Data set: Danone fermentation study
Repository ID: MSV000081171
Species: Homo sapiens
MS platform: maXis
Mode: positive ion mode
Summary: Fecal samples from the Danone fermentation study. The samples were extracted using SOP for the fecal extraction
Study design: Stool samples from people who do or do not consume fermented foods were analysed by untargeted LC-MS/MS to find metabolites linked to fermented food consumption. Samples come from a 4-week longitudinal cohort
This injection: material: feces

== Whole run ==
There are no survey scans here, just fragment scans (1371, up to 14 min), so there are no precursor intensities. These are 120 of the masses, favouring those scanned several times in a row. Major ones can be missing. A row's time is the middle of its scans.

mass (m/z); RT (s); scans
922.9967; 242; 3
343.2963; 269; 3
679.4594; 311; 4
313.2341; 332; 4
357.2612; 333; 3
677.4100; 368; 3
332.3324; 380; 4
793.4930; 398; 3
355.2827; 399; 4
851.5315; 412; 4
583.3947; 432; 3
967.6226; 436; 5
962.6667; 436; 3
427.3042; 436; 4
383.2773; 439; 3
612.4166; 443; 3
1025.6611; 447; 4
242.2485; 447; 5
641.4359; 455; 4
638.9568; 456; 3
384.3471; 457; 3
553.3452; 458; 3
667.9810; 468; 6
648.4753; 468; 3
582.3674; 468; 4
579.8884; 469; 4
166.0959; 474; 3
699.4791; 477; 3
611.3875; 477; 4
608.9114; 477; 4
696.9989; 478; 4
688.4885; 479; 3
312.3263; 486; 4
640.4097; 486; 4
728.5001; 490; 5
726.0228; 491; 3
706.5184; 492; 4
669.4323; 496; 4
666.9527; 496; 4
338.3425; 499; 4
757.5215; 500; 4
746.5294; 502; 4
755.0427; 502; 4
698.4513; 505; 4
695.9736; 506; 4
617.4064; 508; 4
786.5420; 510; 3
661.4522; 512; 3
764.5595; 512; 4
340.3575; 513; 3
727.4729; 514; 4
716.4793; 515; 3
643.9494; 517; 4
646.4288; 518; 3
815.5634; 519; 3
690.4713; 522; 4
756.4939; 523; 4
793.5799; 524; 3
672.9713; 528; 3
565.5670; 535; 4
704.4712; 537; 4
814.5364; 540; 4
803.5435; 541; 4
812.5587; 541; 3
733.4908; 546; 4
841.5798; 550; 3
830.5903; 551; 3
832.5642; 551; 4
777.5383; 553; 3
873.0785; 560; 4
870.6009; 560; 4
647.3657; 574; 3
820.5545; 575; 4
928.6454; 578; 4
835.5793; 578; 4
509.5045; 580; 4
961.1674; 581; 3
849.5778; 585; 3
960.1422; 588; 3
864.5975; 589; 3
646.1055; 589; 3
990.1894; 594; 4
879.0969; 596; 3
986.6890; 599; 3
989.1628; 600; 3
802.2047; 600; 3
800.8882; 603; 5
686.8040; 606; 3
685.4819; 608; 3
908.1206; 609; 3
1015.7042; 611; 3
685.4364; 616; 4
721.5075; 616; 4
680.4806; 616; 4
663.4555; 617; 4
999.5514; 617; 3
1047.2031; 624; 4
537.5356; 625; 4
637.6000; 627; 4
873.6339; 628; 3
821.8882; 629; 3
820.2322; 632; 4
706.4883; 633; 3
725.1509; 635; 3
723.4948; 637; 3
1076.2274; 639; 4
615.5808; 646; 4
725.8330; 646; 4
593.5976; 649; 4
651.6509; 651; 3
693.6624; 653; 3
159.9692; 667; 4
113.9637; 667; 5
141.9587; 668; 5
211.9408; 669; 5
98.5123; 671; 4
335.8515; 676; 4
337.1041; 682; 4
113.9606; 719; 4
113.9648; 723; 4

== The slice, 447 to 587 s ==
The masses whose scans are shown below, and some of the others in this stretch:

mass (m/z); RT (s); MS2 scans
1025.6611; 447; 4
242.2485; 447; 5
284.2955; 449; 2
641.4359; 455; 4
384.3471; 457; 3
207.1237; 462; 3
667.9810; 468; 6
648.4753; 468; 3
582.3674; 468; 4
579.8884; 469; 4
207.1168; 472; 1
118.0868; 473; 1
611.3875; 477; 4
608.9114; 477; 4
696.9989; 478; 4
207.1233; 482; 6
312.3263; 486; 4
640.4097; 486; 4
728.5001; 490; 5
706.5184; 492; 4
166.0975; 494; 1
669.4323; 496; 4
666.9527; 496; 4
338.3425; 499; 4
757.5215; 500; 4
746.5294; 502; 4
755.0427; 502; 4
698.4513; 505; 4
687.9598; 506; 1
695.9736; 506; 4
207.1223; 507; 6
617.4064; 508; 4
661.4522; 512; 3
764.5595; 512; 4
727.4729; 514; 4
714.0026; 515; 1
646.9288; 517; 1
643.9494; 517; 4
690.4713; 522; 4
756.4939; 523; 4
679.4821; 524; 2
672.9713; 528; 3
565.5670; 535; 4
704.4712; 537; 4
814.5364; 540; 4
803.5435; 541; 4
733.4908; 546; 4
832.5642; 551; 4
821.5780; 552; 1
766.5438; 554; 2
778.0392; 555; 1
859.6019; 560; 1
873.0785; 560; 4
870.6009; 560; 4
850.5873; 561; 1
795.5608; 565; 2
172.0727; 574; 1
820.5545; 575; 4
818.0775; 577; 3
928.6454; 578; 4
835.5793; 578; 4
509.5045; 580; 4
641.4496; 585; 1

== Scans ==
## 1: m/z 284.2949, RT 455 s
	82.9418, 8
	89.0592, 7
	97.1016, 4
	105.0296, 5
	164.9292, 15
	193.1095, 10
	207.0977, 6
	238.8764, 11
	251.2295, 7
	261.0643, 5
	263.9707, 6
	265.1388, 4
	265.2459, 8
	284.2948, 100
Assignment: Ion formula C18H38NO+; adduct and structure open.

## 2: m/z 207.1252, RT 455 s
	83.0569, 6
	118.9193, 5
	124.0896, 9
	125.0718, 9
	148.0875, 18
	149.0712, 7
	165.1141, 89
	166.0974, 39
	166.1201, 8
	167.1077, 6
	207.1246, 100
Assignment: Ion formula C10H15N4O+; adduct and structure open.
Fragment ions: 148.0875 C8H10N3+ loss of C2H5NO; 149.0712 C8H9N2O+ loss of C2H6N2; 165.1141 C8H13N4+ loss of C2H2O; 166.0974 C8H12N3O+ loss of C2H3N; 207.1246 C10H15N4O+ precursor

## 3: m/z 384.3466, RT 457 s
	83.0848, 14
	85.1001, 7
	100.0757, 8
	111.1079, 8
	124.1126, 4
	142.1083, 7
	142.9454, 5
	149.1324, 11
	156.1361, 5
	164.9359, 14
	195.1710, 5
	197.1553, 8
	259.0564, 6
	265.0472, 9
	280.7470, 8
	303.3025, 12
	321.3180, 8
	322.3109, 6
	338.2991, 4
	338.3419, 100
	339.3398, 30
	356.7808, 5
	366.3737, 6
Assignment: Ion formula C23H46NO3+; adduct and structure open.
Fragment ions: 83.0848 C6H11+; 85.1001 C6H13+; 100.0757 C5H10NO+; 124.1126 C8H14N+; 149.1324 C11H17+; 303.3025 C22H39+; 322.3109 C21H40NO+ loss of C2H6O2; 338.3419 C22H44NO+ loss of CH2O2

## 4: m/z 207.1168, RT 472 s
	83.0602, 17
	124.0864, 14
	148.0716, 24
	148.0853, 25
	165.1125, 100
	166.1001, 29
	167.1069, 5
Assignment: No confident match or formula.

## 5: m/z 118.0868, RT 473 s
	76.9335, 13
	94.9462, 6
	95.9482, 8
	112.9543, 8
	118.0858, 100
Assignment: Best ion formula, uncertain: C5H12NO2+. This scan alone may not settle the call.

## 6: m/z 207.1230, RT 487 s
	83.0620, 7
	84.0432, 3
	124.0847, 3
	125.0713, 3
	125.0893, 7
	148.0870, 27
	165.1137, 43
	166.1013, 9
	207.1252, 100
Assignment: Likely formula C10H14N4O ([M+H]+, ion C10H15N4O+).
Fragment ions: 125.0713 C6H9N2O+ loss of C4H6N2; 148.0870 C8H10N3+ loss of C2H5NO; 165.1137 C8H13N4+ loss of C2H2O; 207.1252 C10H15N4O+ precursor

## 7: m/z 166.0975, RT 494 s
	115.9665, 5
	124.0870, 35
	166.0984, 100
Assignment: Likely formula C8H11N3O ([M+H]+, ion C8H12N3O+). Likely class: Organonitrogen compounds. This scan alone may not settle the call.
Fragment ions: 124.0870 C6H10N3+ loss of C2H2O; 166.0984 C8H12N3O+ precursor

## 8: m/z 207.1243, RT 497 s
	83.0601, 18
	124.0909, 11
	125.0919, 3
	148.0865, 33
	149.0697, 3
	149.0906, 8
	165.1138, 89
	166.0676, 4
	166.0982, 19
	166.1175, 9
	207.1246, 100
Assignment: Likely formula C10H14N4O ([M+H]+, ion C10H15N4O+).
Fragment ions: 83.0601 C4H7N2+; 148.0865 C8H10N3+ loss of C2H5NO; 165.1138 C8H13N4+ loss of C2H2O; 166.0982 C8H12N3O+ loss of C2H3N; 207.1246 C10H15N4O+ precursor

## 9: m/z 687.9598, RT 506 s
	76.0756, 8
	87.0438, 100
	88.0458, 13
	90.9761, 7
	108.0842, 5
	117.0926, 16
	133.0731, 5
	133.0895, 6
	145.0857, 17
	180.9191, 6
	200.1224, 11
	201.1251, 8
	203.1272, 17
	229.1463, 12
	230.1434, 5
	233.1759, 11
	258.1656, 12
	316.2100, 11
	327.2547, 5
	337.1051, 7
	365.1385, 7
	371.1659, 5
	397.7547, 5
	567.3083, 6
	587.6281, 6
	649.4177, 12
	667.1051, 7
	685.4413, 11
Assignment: Low-mass fragments fit 87.0438 C4H7O2+, 76.0756 C3H10NO+.

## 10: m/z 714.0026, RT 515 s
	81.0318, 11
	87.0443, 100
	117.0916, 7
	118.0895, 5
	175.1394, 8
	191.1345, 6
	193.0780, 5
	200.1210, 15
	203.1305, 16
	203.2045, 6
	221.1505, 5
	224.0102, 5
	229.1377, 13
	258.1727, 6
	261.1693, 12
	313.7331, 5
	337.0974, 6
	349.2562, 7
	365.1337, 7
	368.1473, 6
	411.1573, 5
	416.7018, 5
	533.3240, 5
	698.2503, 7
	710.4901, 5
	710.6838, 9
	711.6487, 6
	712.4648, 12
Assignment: Low-mass fragments fit 117.0916 C6H13O2+, 87.0443 C4H7O2+.

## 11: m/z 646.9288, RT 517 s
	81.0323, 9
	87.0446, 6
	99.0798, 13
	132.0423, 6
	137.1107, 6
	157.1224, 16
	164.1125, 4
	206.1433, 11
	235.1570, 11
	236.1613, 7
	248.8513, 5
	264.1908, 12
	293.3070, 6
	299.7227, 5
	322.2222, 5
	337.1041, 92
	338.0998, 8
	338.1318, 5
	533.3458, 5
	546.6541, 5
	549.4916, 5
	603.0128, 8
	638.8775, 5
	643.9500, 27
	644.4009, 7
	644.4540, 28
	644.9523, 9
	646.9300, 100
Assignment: Low-mass fragments fit 157.1224 C9H17O2+, 87.0446 C4H7O2+.

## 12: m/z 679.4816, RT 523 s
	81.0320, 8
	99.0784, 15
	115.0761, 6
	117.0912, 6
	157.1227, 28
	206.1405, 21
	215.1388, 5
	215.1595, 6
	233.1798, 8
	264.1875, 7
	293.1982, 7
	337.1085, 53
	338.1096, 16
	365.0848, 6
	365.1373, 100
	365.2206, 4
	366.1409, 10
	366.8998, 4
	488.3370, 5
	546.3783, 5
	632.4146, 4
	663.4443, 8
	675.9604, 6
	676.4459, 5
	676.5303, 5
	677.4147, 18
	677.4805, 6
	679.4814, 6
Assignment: Low-mass fragments fit 157.1227 C9H17O2+, 117.0912 C6H13O2+, 115.0761 C6H11O2+.

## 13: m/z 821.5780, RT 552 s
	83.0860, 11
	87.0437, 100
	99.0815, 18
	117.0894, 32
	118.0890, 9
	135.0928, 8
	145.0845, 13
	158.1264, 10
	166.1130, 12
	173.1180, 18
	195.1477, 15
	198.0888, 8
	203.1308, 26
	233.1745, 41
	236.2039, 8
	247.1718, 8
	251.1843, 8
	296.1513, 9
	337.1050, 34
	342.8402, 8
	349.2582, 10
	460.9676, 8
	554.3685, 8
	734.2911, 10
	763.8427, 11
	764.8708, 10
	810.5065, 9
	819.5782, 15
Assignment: Low-mass fragments fit 173.1180 C9H17O3+, 87.0437 C4H7O2+, 83.0860 C6H11+.

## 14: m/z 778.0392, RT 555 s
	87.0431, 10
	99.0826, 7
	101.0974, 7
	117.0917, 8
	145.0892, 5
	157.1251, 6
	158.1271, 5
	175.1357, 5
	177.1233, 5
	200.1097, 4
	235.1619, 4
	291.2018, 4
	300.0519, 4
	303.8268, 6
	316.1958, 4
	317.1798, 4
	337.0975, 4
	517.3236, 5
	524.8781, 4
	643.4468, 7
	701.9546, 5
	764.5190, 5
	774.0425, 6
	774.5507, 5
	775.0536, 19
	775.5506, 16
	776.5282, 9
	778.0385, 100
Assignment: Low-mass fragments fit 117.0917 C6H13O2+, 87.0431 C4H7O2+.

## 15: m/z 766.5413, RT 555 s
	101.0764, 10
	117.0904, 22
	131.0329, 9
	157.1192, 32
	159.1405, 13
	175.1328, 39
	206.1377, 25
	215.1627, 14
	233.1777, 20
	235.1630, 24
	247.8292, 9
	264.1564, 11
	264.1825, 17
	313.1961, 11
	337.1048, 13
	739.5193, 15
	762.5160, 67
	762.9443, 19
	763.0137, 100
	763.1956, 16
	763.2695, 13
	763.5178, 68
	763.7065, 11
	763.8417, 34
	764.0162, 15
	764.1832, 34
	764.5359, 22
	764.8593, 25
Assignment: Best ion formula, uncertain: C43H77NO8P+. This scan alone may not settle the call. Much of the strong signal is not assigned to this ion.

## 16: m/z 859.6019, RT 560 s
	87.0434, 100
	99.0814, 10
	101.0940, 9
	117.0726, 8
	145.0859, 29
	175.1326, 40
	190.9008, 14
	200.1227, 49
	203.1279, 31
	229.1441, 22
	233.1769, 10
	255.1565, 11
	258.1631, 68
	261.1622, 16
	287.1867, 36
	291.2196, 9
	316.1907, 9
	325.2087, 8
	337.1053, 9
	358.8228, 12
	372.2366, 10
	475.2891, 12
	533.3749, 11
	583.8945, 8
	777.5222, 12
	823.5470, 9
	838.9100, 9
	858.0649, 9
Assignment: Low-mass fragments fit 145.0859 C7H13O3+, 87.0434 C4H7O2+.

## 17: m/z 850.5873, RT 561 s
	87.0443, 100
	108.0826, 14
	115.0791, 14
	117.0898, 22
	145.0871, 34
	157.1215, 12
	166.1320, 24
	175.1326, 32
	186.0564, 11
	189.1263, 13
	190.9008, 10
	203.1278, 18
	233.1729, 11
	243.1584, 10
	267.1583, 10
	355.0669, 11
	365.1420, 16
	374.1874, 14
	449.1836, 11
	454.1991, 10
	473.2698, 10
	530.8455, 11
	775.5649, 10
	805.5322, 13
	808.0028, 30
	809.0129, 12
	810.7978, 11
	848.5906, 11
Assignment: Losses from the precursor: C2H7N to 805.5322. Low-mass fragments fit 87.0443 C4H7O2+.

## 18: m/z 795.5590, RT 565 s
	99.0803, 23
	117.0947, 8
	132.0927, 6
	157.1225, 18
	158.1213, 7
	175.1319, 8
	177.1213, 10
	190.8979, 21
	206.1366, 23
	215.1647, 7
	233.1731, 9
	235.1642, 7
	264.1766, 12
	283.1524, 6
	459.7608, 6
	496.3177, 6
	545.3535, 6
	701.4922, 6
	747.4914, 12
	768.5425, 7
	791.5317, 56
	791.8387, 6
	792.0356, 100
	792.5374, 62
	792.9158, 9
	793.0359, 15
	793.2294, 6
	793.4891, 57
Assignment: Low-mass fragments fit 157.1225 C9H17O2+.

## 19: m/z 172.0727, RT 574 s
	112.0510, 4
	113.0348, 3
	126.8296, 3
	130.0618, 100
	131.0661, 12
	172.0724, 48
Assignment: Likely formula C6H9N3O3 ([M+H]+, ion C6H10N3O3+).
Fragment ions: 130.0618 C4H8N3O2+ loss of C2H2O; 172.0724 C6H10N3O3+ precursor

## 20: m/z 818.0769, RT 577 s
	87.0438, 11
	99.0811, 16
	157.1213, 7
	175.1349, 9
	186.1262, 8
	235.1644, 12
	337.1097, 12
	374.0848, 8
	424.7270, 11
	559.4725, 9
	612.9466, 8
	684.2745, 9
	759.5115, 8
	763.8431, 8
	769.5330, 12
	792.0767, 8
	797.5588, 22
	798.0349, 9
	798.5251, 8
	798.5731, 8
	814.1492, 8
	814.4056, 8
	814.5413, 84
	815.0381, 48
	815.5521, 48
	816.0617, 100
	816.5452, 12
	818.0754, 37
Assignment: Low-mass fragments fit 99.0811 C6H11O+, 87.0438 C4H7O2+.

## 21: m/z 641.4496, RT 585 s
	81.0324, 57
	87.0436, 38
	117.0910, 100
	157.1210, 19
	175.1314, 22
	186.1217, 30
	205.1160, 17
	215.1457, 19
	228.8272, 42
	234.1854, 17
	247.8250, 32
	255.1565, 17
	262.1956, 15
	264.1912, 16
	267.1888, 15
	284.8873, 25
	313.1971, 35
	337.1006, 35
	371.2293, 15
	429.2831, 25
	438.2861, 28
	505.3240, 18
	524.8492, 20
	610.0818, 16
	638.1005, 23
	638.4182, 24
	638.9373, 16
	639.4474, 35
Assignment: Low-mass fragments fit 117.0910 C6H13O2+, 87.0436 C4H7O2+.

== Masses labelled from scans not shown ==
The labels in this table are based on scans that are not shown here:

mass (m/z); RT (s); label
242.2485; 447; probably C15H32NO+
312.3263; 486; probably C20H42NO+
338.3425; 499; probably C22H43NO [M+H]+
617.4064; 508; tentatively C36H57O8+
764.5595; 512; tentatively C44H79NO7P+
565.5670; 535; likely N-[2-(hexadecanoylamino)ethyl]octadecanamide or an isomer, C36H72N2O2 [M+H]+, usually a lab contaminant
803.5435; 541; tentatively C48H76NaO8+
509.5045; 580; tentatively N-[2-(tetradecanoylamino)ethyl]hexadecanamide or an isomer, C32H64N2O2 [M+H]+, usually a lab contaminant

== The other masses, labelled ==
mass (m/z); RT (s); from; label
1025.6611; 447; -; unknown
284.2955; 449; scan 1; probably C18H38NO+
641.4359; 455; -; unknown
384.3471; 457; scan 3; C23H46NO3+
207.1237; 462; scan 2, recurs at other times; C10H15N4O+ (perhaps background, or a peak's tail)
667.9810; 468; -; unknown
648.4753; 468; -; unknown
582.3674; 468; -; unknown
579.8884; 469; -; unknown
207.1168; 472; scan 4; unknown
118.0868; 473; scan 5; tentatively C5H12NO2+
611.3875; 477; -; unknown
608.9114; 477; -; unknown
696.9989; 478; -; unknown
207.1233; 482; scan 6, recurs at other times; probably C10H14N4O [M+H]+ (perhaps background, or a peak's tail)
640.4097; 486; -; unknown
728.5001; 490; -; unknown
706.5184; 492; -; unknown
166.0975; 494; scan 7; probably C8H11N3O [M+H]+
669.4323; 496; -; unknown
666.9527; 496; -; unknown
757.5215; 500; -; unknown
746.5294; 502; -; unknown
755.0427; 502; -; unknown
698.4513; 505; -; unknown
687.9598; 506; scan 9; unknown
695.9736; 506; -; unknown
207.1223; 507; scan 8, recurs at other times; probably C10H14N4O [M+H]+ (perhaps background, or a peak's tail)
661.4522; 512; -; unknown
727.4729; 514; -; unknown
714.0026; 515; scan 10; unknown
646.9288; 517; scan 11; unknown
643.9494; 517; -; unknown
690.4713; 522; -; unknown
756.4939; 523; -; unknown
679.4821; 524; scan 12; unknown
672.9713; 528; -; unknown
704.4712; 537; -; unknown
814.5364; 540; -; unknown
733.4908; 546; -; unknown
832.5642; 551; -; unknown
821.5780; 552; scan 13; unknown
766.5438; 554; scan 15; tentatively C43H77NO8P+ (the spectrum may be mixed)
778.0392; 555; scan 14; unknown
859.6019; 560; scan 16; unknown
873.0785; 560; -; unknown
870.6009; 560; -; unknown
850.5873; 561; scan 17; unknown
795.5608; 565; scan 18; unknown
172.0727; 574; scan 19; probably C6H9N3O3 [M+H]+
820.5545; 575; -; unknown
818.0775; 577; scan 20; unknown
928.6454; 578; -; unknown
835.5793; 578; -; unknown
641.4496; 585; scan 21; unknown